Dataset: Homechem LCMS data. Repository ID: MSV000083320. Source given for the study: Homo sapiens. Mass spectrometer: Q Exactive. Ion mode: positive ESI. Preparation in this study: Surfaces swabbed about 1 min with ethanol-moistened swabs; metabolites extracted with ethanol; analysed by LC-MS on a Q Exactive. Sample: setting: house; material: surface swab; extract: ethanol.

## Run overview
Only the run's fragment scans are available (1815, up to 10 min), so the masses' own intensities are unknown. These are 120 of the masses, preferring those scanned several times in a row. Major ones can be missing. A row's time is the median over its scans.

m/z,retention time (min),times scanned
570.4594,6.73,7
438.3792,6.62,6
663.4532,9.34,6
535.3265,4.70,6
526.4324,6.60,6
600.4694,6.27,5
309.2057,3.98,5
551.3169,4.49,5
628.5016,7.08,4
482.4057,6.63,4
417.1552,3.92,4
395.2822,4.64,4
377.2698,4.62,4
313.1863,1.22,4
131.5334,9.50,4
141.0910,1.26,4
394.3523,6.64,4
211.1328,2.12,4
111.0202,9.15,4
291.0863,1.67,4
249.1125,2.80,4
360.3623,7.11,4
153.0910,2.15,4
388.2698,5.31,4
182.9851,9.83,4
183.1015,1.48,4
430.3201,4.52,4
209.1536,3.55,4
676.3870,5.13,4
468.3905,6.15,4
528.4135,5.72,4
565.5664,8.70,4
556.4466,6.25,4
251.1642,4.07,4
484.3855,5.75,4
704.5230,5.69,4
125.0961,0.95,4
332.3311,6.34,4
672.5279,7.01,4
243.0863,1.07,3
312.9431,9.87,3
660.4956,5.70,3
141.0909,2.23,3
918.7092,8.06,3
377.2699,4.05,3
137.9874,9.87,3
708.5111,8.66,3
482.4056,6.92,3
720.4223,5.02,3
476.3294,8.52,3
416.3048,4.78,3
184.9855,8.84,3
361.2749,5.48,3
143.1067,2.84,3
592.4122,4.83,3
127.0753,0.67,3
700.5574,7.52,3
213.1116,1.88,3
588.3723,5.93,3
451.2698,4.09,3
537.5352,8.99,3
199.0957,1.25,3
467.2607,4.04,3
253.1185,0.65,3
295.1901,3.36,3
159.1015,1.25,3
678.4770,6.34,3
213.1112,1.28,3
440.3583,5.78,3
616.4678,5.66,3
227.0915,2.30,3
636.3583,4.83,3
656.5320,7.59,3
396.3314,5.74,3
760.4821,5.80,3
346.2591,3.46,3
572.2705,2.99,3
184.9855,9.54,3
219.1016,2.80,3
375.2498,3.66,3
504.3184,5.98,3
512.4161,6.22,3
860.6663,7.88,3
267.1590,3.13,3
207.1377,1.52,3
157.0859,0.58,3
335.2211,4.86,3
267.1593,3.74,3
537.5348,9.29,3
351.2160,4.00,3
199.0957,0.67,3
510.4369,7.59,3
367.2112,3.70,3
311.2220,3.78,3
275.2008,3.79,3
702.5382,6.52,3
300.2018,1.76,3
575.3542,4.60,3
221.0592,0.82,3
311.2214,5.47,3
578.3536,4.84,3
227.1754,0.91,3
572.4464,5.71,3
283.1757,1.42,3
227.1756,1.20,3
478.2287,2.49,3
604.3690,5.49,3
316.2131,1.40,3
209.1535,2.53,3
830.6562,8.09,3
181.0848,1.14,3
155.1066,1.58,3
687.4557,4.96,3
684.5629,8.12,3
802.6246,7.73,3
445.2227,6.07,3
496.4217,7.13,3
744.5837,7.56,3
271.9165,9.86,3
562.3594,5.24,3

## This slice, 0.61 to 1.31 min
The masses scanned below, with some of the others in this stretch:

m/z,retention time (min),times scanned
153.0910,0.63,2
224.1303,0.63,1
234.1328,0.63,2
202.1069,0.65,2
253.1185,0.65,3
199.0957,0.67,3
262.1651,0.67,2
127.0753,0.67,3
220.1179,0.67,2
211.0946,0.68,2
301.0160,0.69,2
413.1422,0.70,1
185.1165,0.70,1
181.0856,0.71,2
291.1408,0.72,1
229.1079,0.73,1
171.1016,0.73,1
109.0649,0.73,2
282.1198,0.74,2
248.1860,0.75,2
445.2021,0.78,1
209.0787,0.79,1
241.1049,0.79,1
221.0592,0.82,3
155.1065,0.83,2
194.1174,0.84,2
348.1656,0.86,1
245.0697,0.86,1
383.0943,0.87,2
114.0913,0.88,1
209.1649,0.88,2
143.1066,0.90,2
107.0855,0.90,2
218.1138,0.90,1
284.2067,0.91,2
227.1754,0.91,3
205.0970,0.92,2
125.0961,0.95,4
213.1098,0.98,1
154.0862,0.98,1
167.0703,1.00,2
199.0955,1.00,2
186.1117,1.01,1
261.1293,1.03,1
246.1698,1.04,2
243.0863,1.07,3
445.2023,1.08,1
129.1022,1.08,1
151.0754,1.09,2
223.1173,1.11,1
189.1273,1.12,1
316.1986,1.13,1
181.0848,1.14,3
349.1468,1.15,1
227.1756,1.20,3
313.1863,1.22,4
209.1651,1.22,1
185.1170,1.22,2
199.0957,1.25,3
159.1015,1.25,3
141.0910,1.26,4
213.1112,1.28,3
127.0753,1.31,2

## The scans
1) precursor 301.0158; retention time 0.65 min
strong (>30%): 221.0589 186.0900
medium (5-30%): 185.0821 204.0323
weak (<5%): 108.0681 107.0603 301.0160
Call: Neutral losses: SO3 to 221.0589. Candidate ion formulas, none certain: C10H10ClN4O3S+, score 0.38. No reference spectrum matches.

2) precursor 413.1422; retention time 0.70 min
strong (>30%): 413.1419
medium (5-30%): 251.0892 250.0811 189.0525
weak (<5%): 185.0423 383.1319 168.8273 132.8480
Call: [M+Na]+ of C17H26O10; a weak lead is COc1cc(CC(O)CO)cc(OC)c1OC1OC(CO)C(O)C(O)C1O or something close to it. Estimated probability 0.63.
Peak assignments:
- 185.0423 C6H10NaO5+
- 189.0525 C9H10NaO3+
- 250.0811 C11H15NaO5+•
- 251.0892 C11H16NaO5+
- 383.1319 C16H24NaO9+
- 413.1419 precursor

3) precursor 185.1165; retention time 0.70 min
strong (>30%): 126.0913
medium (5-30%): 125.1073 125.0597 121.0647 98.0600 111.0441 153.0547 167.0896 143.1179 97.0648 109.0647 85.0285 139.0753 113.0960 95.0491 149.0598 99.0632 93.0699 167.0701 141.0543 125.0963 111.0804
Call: Ion formula C10H17O3+; adduct and structure open. A better scan would help confirm this. Some main peaks are unassigned, so the spectrum may be mixed.

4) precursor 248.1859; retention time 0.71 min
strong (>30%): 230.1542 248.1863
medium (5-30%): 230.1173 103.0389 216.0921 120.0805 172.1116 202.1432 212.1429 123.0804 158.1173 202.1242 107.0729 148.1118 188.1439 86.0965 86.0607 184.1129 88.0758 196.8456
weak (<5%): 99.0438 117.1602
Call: Tentative composition C12H26NO4+. A better scan would help confirm this.

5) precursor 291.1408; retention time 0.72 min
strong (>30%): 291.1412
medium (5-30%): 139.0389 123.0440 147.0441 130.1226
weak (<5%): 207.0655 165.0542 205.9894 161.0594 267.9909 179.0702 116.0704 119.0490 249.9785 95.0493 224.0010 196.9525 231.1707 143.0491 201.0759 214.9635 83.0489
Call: Ion C11H24NaO7+, likely [M+Na]+ of C11H24O7; structure open. Another ion of the same compound would help confirm this. Estimated probability 0.75.
Peak assignments:
- 123.0440 C7H7O2+
- 139.0389 C7H7O3+
- 291.1412 precursor

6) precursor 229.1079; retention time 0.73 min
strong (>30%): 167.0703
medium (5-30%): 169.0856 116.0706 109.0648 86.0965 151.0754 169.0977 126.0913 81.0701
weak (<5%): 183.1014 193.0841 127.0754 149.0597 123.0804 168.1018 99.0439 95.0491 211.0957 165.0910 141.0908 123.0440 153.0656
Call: Tentative composition C11H17O5+. A better scan would help confirm this. Estimated probability 0.54.
Chance of each structure for C11H16O5 [M+H]+:
- 3-(4-hydroxy-3,5-dimethoxyphenyl)propane-1,2-diol, COc1cc(CC(O)CO)cc(OC)c1O 20%
- something else 80%
Peak assignments:
- 81.0701 C6H9+
- 109.0648 C7H9O+
- 127.0754 C7H11O2+
- 151.0754 C9H11O2+
- 167.0703 C9H11O3+
- 169.0856 C9H13O3+
- 183.1014 C10H15O3+

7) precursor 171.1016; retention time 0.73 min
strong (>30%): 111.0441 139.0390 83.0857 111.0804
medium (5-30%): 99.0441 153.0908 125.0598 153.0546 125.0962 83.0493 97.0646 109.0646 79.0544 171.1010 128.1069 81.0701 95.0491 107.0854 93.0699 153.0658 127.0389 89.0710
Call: Ion C9H15O3+, likely [M+H]+ of C9H14O3; structure open. Estimated probability 0.79.
Peak assignments:
- 79.0544 C6H7+
- 81.0701 C6H9+
- 83.0493 C5H7O+
- 83.0857 C6H11+
- 93.0699 C7H9+
- 95.0491 C6H7O+
- 97.0646 C6H9O+
- 99.0441 C5H7O2+
- 107.0854 C8H11+
- 109.0646 C7H9O+
- 111.0441 C6H7O2+
- 111.0804 C7H11O+
- 125.0598 C7H9O2+
- 125.0962 C8H13O+
- 127.0389 C6H7O3+
- 153.0908 C9H13O2+
- 171.1010 precursor

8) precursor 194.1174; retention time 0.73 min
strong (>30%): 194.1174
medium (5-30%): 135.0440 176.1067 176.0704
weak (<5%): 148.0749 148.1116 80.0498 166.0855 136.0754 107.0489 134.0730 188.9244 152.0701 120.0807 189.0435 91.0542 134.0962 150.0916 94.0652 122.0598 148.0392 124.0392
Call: Ion C11H16NO2+, likely [M+H]+ of C11H15NO2; structure open. Estimated probability 0.79.
Chance of each structure for C11H15NO2 [M+H]+:
- 2-phenyl-2-(propylamino)acetic acid, CCCNC(C(=O)O)c1ccccc1 13%
- 2-phenyl-2-(trimethylazaniumyl)acetate, C[N+](C)(C)C(C(=O)[O-])c1ccccc1 7%
- something else 80%
Peak assignments:
- 80.0498 C5H6N+
- 91.0542 C7H7+
- 94.0652 C6H8N+
- 107.0489 C7H7O+
- 120.0807 C8H10N+
- 122.0598 C7H8NO+
- 124.0392 C6H6NO2+
- 134.0730 C9H10O+•
- 134.0962 C9H12N+
- 135.0440 C8H7O2+
- 136.0754 C8H10NO+
- 148.0749 C9H10NO+
- 148.1116 C10H14N+
- 150.0916 C9H12NO+
- 152.0701 C8H10NO2+
- 166.0855 C9H12NO2+
- 176.1067 C11H14NO+
- 194.1174 precursor

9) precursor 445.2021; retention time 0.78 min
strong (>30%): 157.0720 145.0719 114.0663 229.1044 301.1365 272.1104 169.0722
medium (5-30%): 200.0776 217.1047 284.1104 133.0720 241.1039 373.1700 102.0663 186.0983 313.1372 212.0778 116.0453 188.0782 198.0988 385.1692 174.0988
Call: By mass alone: 169.0722 C6H9N4O2+, 114.0663 C4H8N3O+, 102.0663 C3H8N3O+. Candidate ion formulas, none certain: C21H29N6O3S+, score 0.24. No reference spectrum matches.

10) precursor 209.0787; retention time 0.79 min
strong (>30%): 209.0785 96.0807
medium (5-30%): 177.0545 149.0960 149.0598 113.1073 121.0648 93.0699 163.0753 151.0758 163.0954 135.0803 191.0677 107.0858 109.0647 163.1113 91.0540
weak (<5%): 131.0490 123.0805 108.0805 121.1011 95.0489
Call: Ion formula C9H14NaO4+; adduct and structure open. Another ion of the same compound would help confirm this.

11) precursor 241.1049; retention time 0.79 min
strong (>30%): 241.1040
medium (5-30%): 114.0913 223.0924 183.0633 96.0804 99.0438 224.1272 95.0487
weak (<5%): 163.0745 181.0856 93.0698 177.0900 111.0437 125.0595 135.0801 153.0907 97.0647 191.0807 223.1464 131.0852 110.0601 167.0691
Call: Tentative composition C10H18NaO5+. Another ion of the same compound would help confirm this. Estimated probability 0.83.
Peak assignments:
- 93.0698 C7H9+
- 95.0487 C6H7O+
- 97.0647 C6H9O+
- 99.0438 C5H7O2+
- 111.0437 C6H7O2+
- 125.0595 C7H9O2+
- 131.0852 C10H11+
- 135.0801 C9H11O+
- 153.0907 C9H13O2+
- 163.0745 C10H11O2+
- 181.0856 C10H13O3+
- 183.0633 C7H12NaO4+
- 241.1040 precursor

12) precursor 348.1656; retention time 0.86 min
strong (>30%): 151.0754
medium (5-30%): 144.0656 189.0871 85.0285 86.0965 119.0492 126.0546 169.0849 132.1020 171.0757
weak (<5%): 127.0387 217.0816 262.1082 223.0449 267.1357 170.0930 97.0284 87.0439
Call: Tentative composition C15H26NO8+. Estimated probability 0.90.
Peak assignments:
- 85.0285 C4H5O2+
- 119.0492 C8H7O+
- 127.0387 C6H7O3+
- 151.0754 C9H11O2+
- 169.0849 C9H13O3+
- 262.1082 C14H16NO4+

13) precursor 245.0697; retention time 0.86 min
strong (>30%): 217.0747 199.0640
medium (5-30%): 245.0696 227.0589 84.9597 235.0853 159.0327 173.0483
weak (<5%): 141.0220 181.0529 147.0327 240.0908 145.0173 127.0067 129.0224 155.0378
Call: Reads as metal adduct ion. Estimated probability 0.85.

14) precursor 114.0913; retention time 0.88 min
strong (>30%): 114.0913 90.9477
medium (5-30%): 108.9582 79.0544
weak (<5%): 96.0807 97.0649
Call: Ion formula C6H12NO+; adduct and structure open.

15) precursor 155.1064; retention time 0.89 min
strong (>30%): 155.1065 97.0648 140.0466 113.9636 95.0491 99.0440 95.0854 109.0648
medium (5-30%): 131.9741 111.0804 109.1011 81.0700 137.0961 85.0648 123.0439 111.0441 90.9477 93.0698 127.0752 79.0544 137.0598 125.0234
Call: Ion C9H15O2+, likely [M+H]+ of C9H14O2; structure open. Estimated probability 0.85.
Peak assignments:
- 79.0544 C6H7+
- 81.0700 C6H9+
- 85.0648 C5H9O+
- 93.0698 C7H9+
- 95.0491 C6H7O+
- 95.0854 C7H11+
- 97.0648 C6H9O+
- 99.0440 C5H7O2+
- 109.0648 C7H9O+
- 109.1011 C8H13+
- 111.0441 C6H7O2+
- 111.0804 C7H11O+
- 127.0752 C7H11O2+
- 137.0961 C9H13O+
- 155.1065 precursor

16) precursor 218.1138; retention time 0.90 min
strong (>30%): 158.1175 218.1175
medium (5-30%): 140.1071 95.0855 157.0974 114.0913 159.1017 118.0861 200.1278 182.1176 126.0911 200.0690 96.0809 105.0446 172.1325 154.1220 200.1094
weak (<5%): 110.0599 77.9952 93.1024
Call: Candidate ion formulas, none certain: C8H16N3O4+, score 0.69. Top candidate: [M+H]+ of C8H15N3O4. Assuming C8H16N3O4+: fragment formulas: 157.0974 C7H13N2O2+, 126.0911 C7H12NO+, 118.0861 C5H12NO2+, 114.0913 C6H12NO+, 110.0599 C6H8NO+, 105.0446 C6H5N2+, 96.0809 C6H10N+, 95.0855 C7H11+. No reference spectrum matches.

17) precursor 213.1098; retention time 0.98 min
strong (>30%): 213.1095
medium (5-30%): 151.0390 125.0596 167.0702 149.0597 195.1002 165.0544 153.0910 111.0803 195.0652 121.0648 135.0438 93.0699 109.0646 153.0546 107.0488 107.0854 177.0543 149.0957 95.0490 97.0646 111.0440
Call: Tentative composition C9H18NaO4+. A better scan would help confirm this.

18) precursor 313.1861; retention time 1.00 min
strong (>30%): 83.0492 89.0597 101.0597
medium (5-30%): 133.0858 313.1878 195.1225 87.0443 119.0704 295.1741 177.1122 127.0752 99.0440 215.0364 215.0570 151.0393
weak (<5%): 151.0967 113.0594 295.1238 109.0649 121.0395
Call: Ion C13H29O8+, likely [M+H]+ of C13H28O8; structure open. Estimated probability 0.75.
Peak assignments:
- 83.0492 C5H7O+
- 87.0443 C4H7O2+
- 89.0597 C4H9O2+
- 99.0440 C5H7O2+
- 101.0597 C5H9O2+
- 119.0704 C5H11O3+
- 127.0752 C7H11O2+
- 133.0858 C6H13O3+
- 151.0393 C8H7O3+
- 177.1122 C8H17O4+
- 195.1225 C8H19O5+
- 295.1741 C13H27O7+
- 313.1878 precursor

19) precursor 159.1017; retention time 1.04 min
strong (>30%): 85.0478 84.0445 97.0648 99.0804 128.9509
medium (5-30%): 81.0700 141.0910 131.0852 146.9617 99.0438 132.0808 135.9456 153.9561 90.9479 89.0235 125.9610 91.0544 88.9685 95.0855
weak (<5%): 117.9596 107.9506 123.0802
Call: Ion C8H15O3+, likely [M+H]+ of C8H14O3; structure open. Some main peaks are unassigned, so the spectrum may be mixed.

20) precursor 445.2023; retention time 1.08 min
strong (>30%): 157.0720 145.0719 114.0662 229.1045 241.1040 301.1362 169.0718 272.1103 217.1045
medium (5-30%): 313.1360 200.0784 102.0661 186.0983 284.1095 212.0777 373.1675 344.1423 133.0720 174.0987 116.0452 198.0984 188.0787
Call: By mass alone: 169.0718 C6H9N4O2+, 114.0662 C4H8N3O+, 102.0661 C3H8N3O+. Formula: undetermined. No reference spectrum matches.

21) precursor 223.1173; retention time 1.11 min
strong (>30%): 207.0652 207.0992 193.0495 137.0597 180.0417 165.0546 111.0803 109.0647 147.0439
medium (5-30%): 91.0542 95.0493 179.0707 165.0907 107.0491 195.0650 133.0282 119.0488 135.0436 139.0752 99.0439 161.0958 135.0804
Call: Ion formula C9H19O6+; adduct and structure open. A better scan would help confirm this. Some main peaks are unassigned, so the spectrum may be mixed.

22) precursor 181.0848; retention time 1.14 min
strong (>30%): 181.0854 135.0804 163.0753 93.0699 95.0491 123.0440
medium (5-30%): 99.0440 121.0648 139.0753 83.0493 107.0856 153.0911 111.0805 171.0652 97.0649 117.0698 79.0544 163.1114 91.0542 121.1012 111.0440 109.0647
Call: Neutral losses: H2O to 163.0753, C2H2O to 139.0753, CH2O2 to 135.0804, C2H4O2 to 121.0648. By mass alone: 153.0911 C9H13O2+, 135.0804 C9H11O+, 123.0440 C7H7O2+, 121.1012 C9H13+, 121.0648 C8H9O+, 117.0698 C9H9+, 111.0805 C7H11O+, 111.0440 C6H7O2+, 109.0647 C7H9O+, 107.0856 C8H11+, 99.0440 C5H7O2+, 97.0649 C6H9O+, 95.0491 C6H7O+, 93.0699 C7H9+, 91.0542 C7H7+, 83.0493 C5H7O+, 79.0544 C6H7+. Formula: undetermined. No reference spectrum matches.

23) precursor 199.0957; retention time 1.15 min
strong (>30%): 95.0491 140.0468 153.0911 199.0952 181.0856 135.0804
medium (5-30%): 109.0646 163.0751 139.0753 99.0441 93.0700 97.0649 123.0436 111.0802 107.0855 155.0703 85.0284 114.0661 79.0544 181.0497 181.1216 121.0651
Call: Ion C10H15O4+, likely [M+H]+ of C10H14O4; structure open. Estimated probability 0.85.
Peak assignments:
- 79.0544 C6H7+
- 85.0284 C4H5O2+
- 93.0700 C7H9+
- 95.0491 C6H7O+
- 97.0649 C6H9O+
- 99.0441 C5H7O2+
- 107.0855 C8H11+
- 109.0646 C7H9O+
- 111.0802 C7H11O+
- 121.0651 C8H9O+
- 123.0436 C7H7O2+
- 135.0804 C9H11O+
- 139.0753 C8H11O2+
- 140.0468 C7H8O3+•
- 153.0911 C9H13O2+
- 155.0703 C8H11O3+
- 163.0751 C10H11O2+
- 181.0856 C10H13O3+
- 199.0952 precursor

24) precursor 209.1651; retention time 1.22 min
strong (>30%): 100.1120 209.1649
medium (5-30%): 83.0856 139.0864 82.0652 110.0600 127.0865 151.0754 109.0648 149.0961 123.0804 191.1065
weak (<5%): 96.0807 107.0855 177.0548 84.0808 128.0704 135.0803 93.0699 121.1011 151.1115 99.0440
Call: Ion C12H21N2O+, likely [M+H]+ of C12H20N2O; structure open. Estimated probability 0.84.
Peak assignments:
- 82.0652 C5H8N+
- 83.0856 C6H11+
- 96.0807 C6H10N+
- 100.1120 C6H14N+
- 107.0855 C8H11+
- 109.0648 C7H9O+
- 110.0600 C6H8NO+
- 123.0804 C8H11O+
- 127.0865 C6H11N2O+
- 139.0864 C7H11N2O+
- 149.0961 C10H13O+
- 209.1649 precursor

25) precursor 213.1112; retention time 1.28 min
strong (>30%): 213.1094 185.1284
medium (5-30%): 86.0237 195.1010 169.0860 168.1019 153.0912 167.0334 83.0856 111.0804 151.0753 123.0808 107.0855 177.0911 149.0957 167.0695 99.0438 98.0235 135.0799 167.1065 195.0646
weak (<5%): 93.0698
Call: Neutral losses: H2O to 195.1010, 2 H2O to 177.0911, C2H4O2 to 153.0912, CH2O2 + H2O to 149.0957. By mass alone: 169.0860 C9H13O3+, 153.0912 C9H13O2+, 149.0957 C10H13O+, 123.0808 C8H11O+, 111.0804 C7H11O+, 107.0855 C8H11+, 99.0438 C5H7O2+, 93.0698 C7H9+, 83.0856 C6H11+. Formula: undetermined. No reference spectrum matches.

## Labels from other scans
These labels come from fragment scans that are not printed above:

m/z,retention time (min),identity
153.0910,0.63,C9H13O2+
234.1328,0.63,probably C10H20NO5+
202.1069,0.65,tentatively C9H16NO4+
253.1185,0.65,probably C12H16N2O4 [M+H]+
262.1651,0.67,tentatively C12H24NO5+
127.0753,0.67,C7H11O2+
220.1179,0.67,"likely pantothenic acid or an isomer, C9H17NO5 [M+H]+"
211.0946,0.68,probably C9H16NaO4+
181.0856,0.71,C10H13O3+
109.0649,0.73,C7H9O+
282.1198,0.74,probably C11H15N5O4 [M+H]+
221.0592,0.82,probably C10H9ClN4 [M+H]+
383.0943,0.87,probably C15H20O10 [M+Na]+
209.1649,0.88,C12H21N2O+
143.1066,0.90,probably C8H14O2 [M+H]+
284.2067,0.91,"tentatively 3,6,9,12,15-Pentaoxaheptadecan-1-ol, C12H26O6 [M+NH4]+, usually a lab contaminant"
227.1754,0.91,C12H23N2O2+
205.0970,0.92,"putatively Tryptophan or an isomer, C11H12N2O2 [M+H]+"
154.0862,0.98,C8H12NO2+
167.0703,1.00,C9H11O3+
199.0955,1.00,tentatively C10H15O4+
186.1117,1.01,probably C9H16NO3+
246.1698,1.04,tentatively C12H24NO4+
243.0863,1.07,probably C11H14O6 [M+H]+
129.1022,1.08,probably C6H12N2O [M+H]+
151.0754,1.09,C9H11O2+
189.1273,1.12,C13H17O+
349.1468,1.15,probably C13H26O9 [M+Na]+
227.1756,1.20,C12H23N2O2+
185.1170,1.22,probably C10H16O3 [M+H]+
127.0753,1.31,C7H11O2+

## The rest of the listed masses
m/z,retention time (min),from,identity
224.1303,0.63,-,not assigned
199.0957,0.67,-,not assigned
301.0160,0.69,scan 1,not assigned
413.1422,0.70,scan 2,"tentatively COc1cc(CC(O)CO)cc(OC)c1OC1OC(CO)C(O)C(O)C1O or an isomer, C17H26O10 [M+Na]+"
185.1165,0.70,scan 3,probably C10H17O3+ (the spectrum may be mixed)
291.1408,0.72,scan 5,probably C11H24O7 [M+Na]+
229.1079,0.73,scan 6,tentatively C11H17O5+
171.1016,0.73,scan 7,probably C9H14O3 [M+H]+
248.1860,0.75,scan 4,tentatively C12H26NO4+
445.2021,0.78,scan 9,not assigned
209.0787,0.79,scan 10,probably C9H14NaO4+
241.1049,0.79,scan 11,tentatively C10H18NaO5+
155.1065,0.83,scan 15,probably C9H14O2 [M+H]+
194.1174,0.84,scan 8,probably C11H15NO2 [M+H]+
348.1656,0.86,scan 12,tentatively C15H26NO8+
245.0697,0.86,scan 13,probably a metal adduct ion
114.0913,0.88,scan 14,probably C6H12NO+
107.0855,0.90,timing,probably [M+H-2H2O]+ of the molecule that gives 143.1066 (C8H14O2)
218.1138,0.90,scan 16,not assigned
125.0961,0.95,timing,probably [M+H-H2O]+ of the molecule that gives 143.1066 (C8H14O2)
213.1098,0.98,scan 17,tentatively C9H18NaO4+
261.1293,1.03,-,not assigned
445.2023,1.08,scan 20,not assigned
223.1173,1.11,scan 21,probably C9H19O6+ (the spectrum may be mixed)
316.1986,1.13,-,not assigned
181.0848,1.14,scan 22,not assigned
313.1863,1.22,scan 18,probably C13H28O8 [M+H]+
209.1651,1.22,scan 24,probably C12H20N2O [M+H]+
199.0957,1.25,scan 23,probably C10H14O4 [M+H]+
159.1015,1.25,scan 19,probably C8H14O3 [M+H]+ (the spectrum may be mixed)
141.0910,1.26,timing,probably [M+H-H2O]+ of the molecule that gives 159.1015 (C8H14O3)
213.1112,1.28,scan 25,not assigned

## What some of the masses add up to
- At 0.90 min, 3 masses probably come from one molecule, C8H14O2: 143.1066 [M+H]+, 125.0961 [M+H-H2O]+ and 107.0855 [M+H-2H2O]+.
- At 1.25 min, 2 masses probably come from one molecule, C8H14O3: 159.1015 [M+H]+ and 141.0910 [M+H-H2O]+.